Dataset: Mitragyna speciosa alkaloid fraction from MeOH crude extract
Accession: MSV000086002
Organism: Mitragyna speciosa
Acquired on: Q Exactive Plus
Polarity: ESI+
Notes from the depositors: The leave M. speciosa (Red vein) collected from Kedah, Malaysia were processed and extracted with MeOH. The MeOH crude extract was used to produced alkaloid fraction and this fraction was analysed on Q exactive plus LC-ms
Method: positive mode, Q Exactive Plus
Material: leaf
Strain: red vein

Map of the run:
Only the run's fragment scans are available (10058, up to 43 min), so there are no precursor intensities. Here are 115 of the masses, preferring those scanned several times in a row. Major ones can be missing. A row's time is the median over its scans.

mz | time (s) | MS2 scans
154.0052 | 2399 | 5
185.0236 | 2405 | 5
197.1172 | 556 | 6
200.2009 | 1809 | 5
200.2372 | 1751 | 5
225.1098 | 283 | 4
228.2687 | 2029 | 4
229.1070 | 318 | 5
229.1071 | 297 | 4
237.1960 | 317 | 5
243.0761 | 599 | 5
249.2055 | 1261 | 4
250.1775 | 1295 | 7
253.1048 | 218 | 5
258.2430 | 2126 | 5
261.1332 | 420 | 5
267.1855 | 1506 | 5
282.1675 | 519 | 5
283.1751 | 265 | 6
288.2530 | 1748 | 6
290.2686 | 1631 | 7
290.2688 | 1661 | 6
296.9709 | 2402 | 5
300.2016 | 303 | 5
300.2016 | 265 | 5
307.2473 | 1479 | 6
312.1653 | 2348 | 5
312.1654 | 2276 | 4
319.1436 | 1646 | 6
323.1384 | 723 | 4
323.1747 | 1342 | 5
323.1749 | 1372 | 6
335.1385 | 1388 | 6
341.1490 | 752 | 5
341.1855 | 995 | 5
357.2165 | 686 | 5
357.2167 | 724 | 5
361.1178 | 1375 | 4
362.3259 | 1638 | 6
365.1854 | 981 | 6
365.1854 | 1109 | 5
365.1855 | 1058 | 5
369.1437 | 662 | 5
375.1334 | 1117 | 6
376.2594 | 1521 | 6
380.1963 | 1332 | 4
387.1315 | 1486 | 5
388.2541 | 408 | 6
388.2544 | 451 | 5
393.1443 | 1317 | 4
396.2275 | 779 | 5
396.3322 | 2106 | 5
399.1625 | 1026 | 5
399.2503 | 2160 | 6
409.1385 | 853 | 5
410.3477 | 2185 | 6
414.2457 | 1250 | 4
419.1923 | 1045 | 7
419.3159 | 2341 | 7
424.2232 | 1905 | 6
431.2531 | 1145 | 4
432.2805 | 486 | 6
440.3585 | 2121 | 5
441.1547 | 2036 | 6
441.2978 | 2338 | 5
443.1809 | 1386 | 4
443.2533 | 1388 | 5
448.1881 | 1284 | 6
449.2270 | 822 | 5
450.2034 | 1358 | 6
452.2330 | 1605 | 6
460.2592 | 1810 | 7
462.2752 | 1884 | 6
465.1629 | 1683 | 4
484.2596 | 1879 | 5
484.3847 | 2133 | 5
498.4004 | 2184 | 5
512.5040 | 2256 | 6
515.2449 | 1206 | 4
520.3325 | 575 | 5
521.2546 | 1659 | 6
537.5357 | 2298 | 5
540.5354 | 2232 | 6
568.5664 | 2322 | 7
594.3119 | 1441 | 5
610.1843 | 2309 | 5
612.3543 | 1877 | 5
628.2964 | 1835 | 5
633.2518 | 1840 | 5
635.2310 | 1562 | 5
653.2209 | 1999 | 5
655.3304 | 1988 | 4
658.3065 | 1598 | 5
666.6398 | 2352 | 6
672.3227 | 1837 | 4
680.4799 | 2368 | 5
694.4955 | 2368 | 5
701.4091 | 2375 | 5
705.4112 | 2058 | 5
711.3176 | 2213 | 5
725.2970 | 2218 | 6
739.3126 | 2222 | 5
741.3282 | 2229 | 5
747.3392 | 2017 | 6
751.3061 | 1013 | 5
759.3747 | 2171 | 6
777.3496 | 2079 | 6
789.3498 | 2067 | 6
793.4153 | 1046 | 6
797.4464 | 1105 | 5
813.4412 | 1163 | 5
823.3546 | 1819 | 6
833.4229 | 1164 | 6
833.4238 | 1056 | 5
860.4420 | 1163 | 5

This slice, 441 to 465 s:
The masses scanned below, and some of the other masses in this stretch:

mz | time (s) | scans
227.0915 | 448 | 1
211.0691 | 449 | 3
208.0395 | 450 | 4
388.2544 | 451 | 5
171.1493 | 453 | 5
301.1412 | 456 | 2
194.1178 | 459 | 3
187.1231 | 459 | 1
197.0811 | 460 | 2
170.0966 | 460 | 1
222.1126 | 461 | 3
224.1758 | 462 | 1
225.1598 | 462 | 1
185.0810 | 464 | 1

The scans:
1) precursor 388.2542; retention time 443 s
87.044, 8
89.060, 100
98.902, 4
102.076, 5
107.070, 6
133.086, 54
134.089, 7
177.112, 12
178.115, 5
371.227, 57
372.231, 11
[M+NH4]+ of C16H34O9: Octaethylene glycol, OCCOCCOCCOCCOCCOCCOCCOCCO. Confidence 0.90.
Peak assignments: 371.227: C16H35O9+ | 177.112: C8H17O4+ (*CCOCCOCCOCCO) | 133.086: C6H13O3+ (*CCOCCOCCO) | 107.070: C4H11O3+ (*OCCOCCO) | 89.060: C4H9O2+ (*CCOCCO) | 87.044: C4H7O2+
Possible structures for C16H34O9 [M+NH4]+ (probability): 0.90 Octaethylene glycol, OCCOCCOCCOCCOCCOCCOCCOCCO | 0.10 something else

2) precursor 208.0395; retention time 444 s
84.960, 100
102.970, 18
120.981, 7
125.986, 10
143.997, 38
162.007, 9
Probably not a sample metabolite as such: calcium adduct ion, CaC7H10N3O2+. Confidence 0.80.

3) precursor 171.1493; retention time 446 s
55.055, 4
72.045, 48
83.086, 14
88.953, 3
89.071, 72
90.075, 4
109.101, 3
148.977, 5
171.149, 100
[M+H]+ of C9H18N2O; a weak lead is 3-Cyclohexyl-1,1-dimethylurea, CN(C)C(=O)NC1CCCCC1 or something close to it. Confidence 0.56.
Peak assignments: 171.149: C9H19N2O+ (precursor) | 89.071: C3H9N2O+ | 83.086: C6H11+ | 72.045: C3H6NO+ | 55.055: C4H7+
Possible structures for C9H18N2O [M+H]+ (probability): 0.40 3-Cyclohexyl-1,1-dimethylurea, CN(C)C(=O)NC1CCCCC1 | 0.60 something else

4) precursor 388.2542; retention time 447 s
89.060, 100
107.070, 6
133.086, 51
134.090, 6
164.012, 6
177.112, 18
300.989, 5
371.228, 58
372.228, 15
[M+NH4]+ of C16H34O9: Octaethylene glycol, OCCOCCOCCOCCOCCOCCOCCOCCO. Confidence 0.90. Likely class: Organooxygen compounds.
Peak assignments: 371.228: C16H35O9+ | 177.112: C8H17O4+ (*CCOCCOCCOCCO) | 133.086: C6H13O3+ (*CCOCCOCCO) | 107.070: C4H11O3+ (*OCCOCCO) | 89.060: C4H9O2+ (*CCOCCO)
Possible structures for C16H34O9 [M+NH4]+ (probability): 0.90 Octaethylene glycol, OCCOCCOCCOCCOCCOCCOCCOCCO | 0.10 something else

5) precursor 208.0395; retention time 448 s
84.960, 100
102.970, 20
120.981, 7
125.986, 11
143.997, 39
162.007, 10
Probably not a sample metabolite as such: calcium adduct ion, CaC7H10N3O2+. Confidence 0.80.

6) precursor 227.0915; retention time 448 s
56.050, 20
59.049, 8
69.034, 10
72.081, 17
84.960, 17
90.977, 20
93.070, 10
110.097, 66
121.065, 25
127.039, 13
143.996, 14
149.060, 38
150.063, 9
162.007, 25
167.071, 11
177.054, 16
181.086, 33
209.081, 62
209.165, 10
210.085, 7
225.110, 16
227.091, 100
Composition C11H15O5+; not identified further. Confidence 0.95.
Peak assignments: 227.091: C11H15O5+ (precursor) | 209.081: C11H13O4+ | 181.086: C10H13O3+ | 177.054: C10H9O3+ | 167.071: C9H11O3+ | 149.060: C9H9O2+ | 127.039: C6H7O3+ | 121.065: C8H9O+ | 93.070: C7H9+ | 69.034: C4H5O+ | 59.049: C3H7O+
Possible structures for C11H14O5 [M+H]+ (probability): 0.18 Genipin, COC(=O)C1=COC(O)C2C(CO)=CCC12 | 0.13 COC(=O)C1=COC(O)C2C1CC1OC12C | 0.69 something else

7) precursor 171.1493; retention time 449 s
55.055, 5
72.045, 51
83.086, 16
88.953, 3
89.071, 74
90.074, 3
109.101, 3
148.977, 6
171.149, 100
[M+H]+ of C9H18N2O; a weak lead is 3-Cyclohexyl-1,1-dimethylurea, CN(C)C(=O)NC1CCCCC1 or something close to it. Confidence 0.56.
Peak assignments: 171.149: C9H19N2O+ (precursor) | 89.071: C3H9N2O+ | 83.086: C6H11+ | 72.045: C3H6NO+ | 55.055: C4H7+
Possible structures for C9H18N2O [M+H]+ (probability): 0.41 3-Cyclohexyl-1,1-dimethylurea, CN(C)C(=O)NC1CCCCC1 | 0.59 something else

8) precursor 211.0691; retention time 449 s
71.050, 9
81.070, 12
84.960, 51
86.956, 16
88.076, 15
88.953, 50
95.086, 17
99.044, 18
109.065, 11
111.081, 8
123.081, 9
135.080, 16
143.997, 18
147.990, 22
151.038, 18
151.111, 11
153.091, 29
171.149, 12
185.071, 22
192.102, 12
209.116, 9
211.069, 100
By mass alone: 88.076 C4H10NO+, 71.050 C4H7O+.

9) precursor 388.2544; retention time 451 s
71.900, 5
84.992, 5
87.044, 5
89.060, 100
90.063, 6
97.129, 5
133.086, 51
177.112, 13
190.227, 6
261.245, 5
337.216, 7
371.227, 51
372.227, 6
[M+NH4]+ of C16H34O9, probably Octaethylene glycol, OCCOCCOCCOCCOCCOCCOCCOCCO. Confidence 0.90.
Peak assignments: 371.227: C16H35O9+ | 177.112: C8H17O4+ (*CCOCCOCCOCCO) | 133.086: C6H13O3+ (*CCOCCOCCO) | 89.060: C4H9O2+ (*CCOCCO) | 87.044: C4H7O2+ | 84.992: C3HO3+
Possible structures for C16H34O9 [M+NH4]+ (probability): 0.90 Octaethylene glycol, OCCOCCOCCOCCOCCOCCOCCOCCO | 0.10 something else

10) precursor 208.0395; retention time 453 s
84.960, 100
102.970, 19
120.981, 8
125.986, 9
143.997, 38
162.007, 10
Probably not a sample metabolite as such: calcium adduct ion, CaC7H10N3O2+. Confidence 0.80.

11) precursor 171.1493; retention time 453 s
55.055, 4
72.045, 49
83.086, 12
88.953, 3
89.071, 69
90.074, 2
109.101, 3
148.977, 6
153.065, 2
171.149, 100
[M+H]+ of C9H18N2O; a weak lead is 3-Cyclohexyl-1,1-dimethylurea, CN(C)C(=O)NC1CCCCC1 or something close to it. Confidence 0.56.
Peak assignments: 171.149: C9H19N2O+ (precursor) | 109.101: C8H13+ | 89.071: C3H9N2O+ | 83.086: C6H11+ | 72.045: C3H6NO+ | 55.055: C4H7+
Possible structures for C9H18N2O [M+H]+ (probability): 0.40 3-Cyclohexyl-1,1-dimethylurea, CN(C)C(=O)NC1CCCCC1 | 0.60 something else

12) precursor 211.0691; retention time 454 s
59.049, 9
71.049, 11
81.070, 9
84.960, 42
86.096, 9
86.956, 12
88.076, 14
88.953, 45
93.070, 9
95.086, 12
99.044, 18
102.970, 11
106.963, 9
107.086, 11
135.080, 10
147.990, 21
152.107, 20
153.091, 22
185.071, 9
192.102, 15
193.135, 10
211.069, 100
By mass alone: 99.044 C5H7O2+, 88.076 C4H10NO+, 86.096 C5H12N+, 59.049 C3H7O+.

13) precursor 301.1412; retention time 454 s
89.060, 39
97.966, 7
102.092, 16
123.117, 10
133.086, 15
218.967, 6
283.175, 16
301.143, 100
By mass alone: 133.086 C6H13O3+, 123.117 C9H15+, 102.092 C5H12NO+, 89.060 C4H9O2+.

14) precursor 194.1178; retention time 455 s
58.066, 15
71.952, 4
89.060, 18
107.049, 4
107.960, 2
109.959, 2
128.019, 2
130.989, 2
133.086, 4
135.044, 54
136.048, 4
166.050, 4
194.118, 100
Best ion formula, uncertain: C11H16NO2+. The call may need more than this one scan. Confidence 0.78.
Peak assignments: 194.118: C11H16NO2+ (precursor) | 135.044: C8H7O2+ | 107.049: C7H7O+ | 58.066: C3H8N+
Possible structures for C11H16NO2 [M]+ (probability): 0.30 (4-carboxyphenyl)methyl-trimethylazanium, C[N+](C)(C)Cc1ccc(C(=O)O)cc1 | 0.70 something else

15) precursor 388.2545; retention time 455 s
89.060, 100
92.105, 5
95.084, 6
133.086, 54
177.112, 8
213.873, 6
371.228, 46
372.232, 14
[M+NH4]+ of C16H34O9, probably Octaethylene glycol, OCCOCCOCCOCCOCCOCCOCCOCCO. Confidence 0.90.
Peak assignments: 371.228: C16H35O9+ | 177.112: C8H17O4+ (*CCOCCOCCOCCO) | 133.086: C6H13O3+ (*CCOCCOCCO) | 89.060: C4H9O2+ (*CCOCCO)
Possible structures for C16H34O9 [M+NH4]+ (probability): 0.90 Octaethylene glycol, OCCOCCOCCOCCOCCOCCOCCOCCO | 0.10 something else

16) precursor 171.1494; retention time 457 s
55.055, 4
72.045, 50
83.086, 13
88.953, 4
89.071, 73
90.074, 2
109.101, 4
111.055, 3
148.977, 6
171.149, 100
[M+H]+ of C9H18N2O; a weak lead is 3-Cyclohexyl-1,1-dimethylurea, CN(C)C(=O)NC1CCCCC1 or something close to it. Confidence 0.56.
Peak assignments: 171.149: C9H19N2O+ (precursor) | 109.101: C8H13+ | 89.071: C3H9N2O+ | 83.086: C6H11+ | 72.045: C3H6NO+ | 55.055: C4H7+
Possible structures for C9H18N2O [M+H]+ (probability): 0.40 3-Cyclohexyl-1,1-dimethylurea, CN(C)C(=O)NC1CCCCC1 | 0.60 something else

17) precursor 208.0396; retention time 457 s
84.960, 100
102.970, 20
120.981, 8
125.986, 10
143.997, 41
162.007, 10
Probably not a sample metabolite as such: calcium adduct ion, CaC7H10N3O2+. Confidence 0.80.

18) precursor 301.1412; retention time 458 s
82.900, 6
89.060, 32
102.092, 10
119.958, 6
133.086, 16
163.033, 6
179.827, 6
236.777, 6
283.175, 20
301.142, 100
By mass alone: 102.092 C5H12NO+, 89.060 C4H9O2+.

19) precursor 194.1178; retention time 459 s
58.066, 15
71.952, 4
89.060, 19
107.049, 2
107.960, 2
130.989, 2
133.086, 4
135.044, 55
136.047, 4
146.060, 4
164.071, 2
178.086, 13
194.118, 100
Composition C11H16NO2+; not identified further. Confidence 1.00.
Peak assignments: 194.118: C11H16NO2+ (precursor) | 178.086: C10H12NO2+ | 164.071: C9H10NO2+ | 146.060: C9H8NO+ | 135.044: C8H7O2+ | 107.049: C7H7O+ | 58.066: C3H8N+
Possible structures for C11H16NO2 [M]+ (probability): 0.15 (4-carboxyphenyl)methyl-trimethylazanium, C[N+](C)(C)Cc1ccc(C(=O)O)cc1 | 0.85 something else

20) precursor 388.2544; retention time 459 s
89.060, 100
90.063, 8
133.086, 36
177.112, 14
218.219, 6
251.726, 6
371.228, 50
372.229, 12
[M+NH4]+ of C16H34O9, probably Octaethylene glycol, OCCOCCOCCOCCOCCOCCOCCOCCO. Confidence 0.90.
Peak assignments: 371.228: C16H35O9+ | 177.112: C8H17O4+ (*CCOCCOCCOCCO) | 133.086: C6H13O3+ (*CCOCCOCCO) | 89.060: C4H9O2+ (*CCOCCO)
Possible structures for C16H34O9 [M+NH4]+ (probability): 0.90 Octaethylene glycol, OCCOCCOCCOCCOCCOCCOCCOCCO | 0.10 something else

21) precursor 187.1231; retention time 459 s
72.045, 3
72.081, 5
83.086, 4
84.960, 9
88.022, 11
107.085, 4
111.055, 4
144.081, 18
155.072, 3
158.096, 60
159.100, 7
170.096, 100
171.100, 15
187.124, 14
Ion C12H15N2+, likely [M+H]+ of C12H14N2; structure open. Confidence 0.96.
Peak assignments: 187.124: C12H15N2+ (precursor) | 170.096: C12H12N+ | 158.096: C11H12N+ | 144.081: C10H10N+ | 83.086: C6H11+ | 72.081: C4H10N+

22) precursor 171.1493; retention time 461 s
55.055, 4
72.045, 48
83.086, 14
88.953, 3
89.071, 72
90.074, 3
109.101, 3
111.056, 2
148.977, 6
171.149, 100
Ion C9H19N2O+, likely [M+H]+ of C9H18N2O; structure open. Confidence 0.88.
Peak assignments: 171.149: C9H19N2O+ (precursor) | 109.101: C8H13+ | 89.071: C3H9N2O+ | 83.086: C6H11+ | 72.045: C3H6NO+ | 55.055: C4H7+
Possible structures for C9H18N2O [M+H]+ (probability): 0.14 3-Cyclohexyl-1,1-dimethylurea, CN(C)C(=O)NC1CCCCC1 | 0.86 something else

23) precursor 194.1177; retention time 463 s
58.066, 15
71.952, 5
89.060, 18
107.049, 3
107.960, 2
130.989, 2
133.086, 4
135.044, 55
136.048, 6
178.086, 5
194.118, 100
Composition C11H16NO2+; not identified further. Confidence 1.00.
Peak assignments: 194.118: C11H16NO2+ (precursor) | 178.086: C10H12NO2+ | 135.044: C8H7O2+ | 107.049: C7H7O+ | 58.066: C3H8N+
Possible structures for C11H16NO2 [M]+ (probability): 0.15 (4-carboxyphenyl)methyl-trimethylazanium, C[N+](C)(C)Cc1ccc(C(=O)O)cc1 | 0.85 something else

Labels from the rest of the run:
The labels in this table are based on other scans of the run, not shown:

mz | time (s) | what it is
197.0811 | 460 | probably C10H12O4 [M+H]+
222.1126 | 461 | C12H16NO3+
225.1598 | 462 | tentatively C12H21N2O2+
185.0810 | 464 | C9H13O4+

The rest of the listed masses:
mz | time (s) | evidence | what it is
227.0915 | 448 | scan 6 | C11H15O5+
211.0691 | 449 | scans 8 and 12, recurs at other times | unlabelled (perhaps background, or a peak's tail)
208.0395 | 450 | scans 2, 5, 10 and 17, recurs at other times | probably a calcium adduct ion (perhaps background, or a peak's tail)
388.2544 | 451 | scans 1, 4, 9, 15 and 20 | Octaethylene glycol, C16H34O9 [M+NH4]+, usually a lab contaminant
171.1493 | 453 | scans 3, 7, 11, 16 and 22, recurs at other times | tentatively 3-Cyclohexyl-1,1-dimethylurea or an isomer, C9H18N2O [M+H]+ (perhaps background, or a peak's tail)
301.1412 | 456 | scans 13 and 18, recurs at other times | unlabelled (perhaps background, or a peak's tail)
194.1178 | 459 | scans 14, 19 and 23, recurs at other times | tentatively C11H16NO2+ (perhaps background, or a peak's tail)
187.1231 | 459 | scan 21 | probably C12H14N2 [M+H]+
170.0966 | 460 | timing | probably [M+H-NH3]+ of the molecule that gives 187.1231 (C12H14N2)
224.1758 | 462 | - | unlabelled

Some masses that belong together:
- At 459 s, 2 masses probably come from one molecule, C12H14N2: 187.1231 [M+H]+ and 170.0966 [M+H-NH3]+.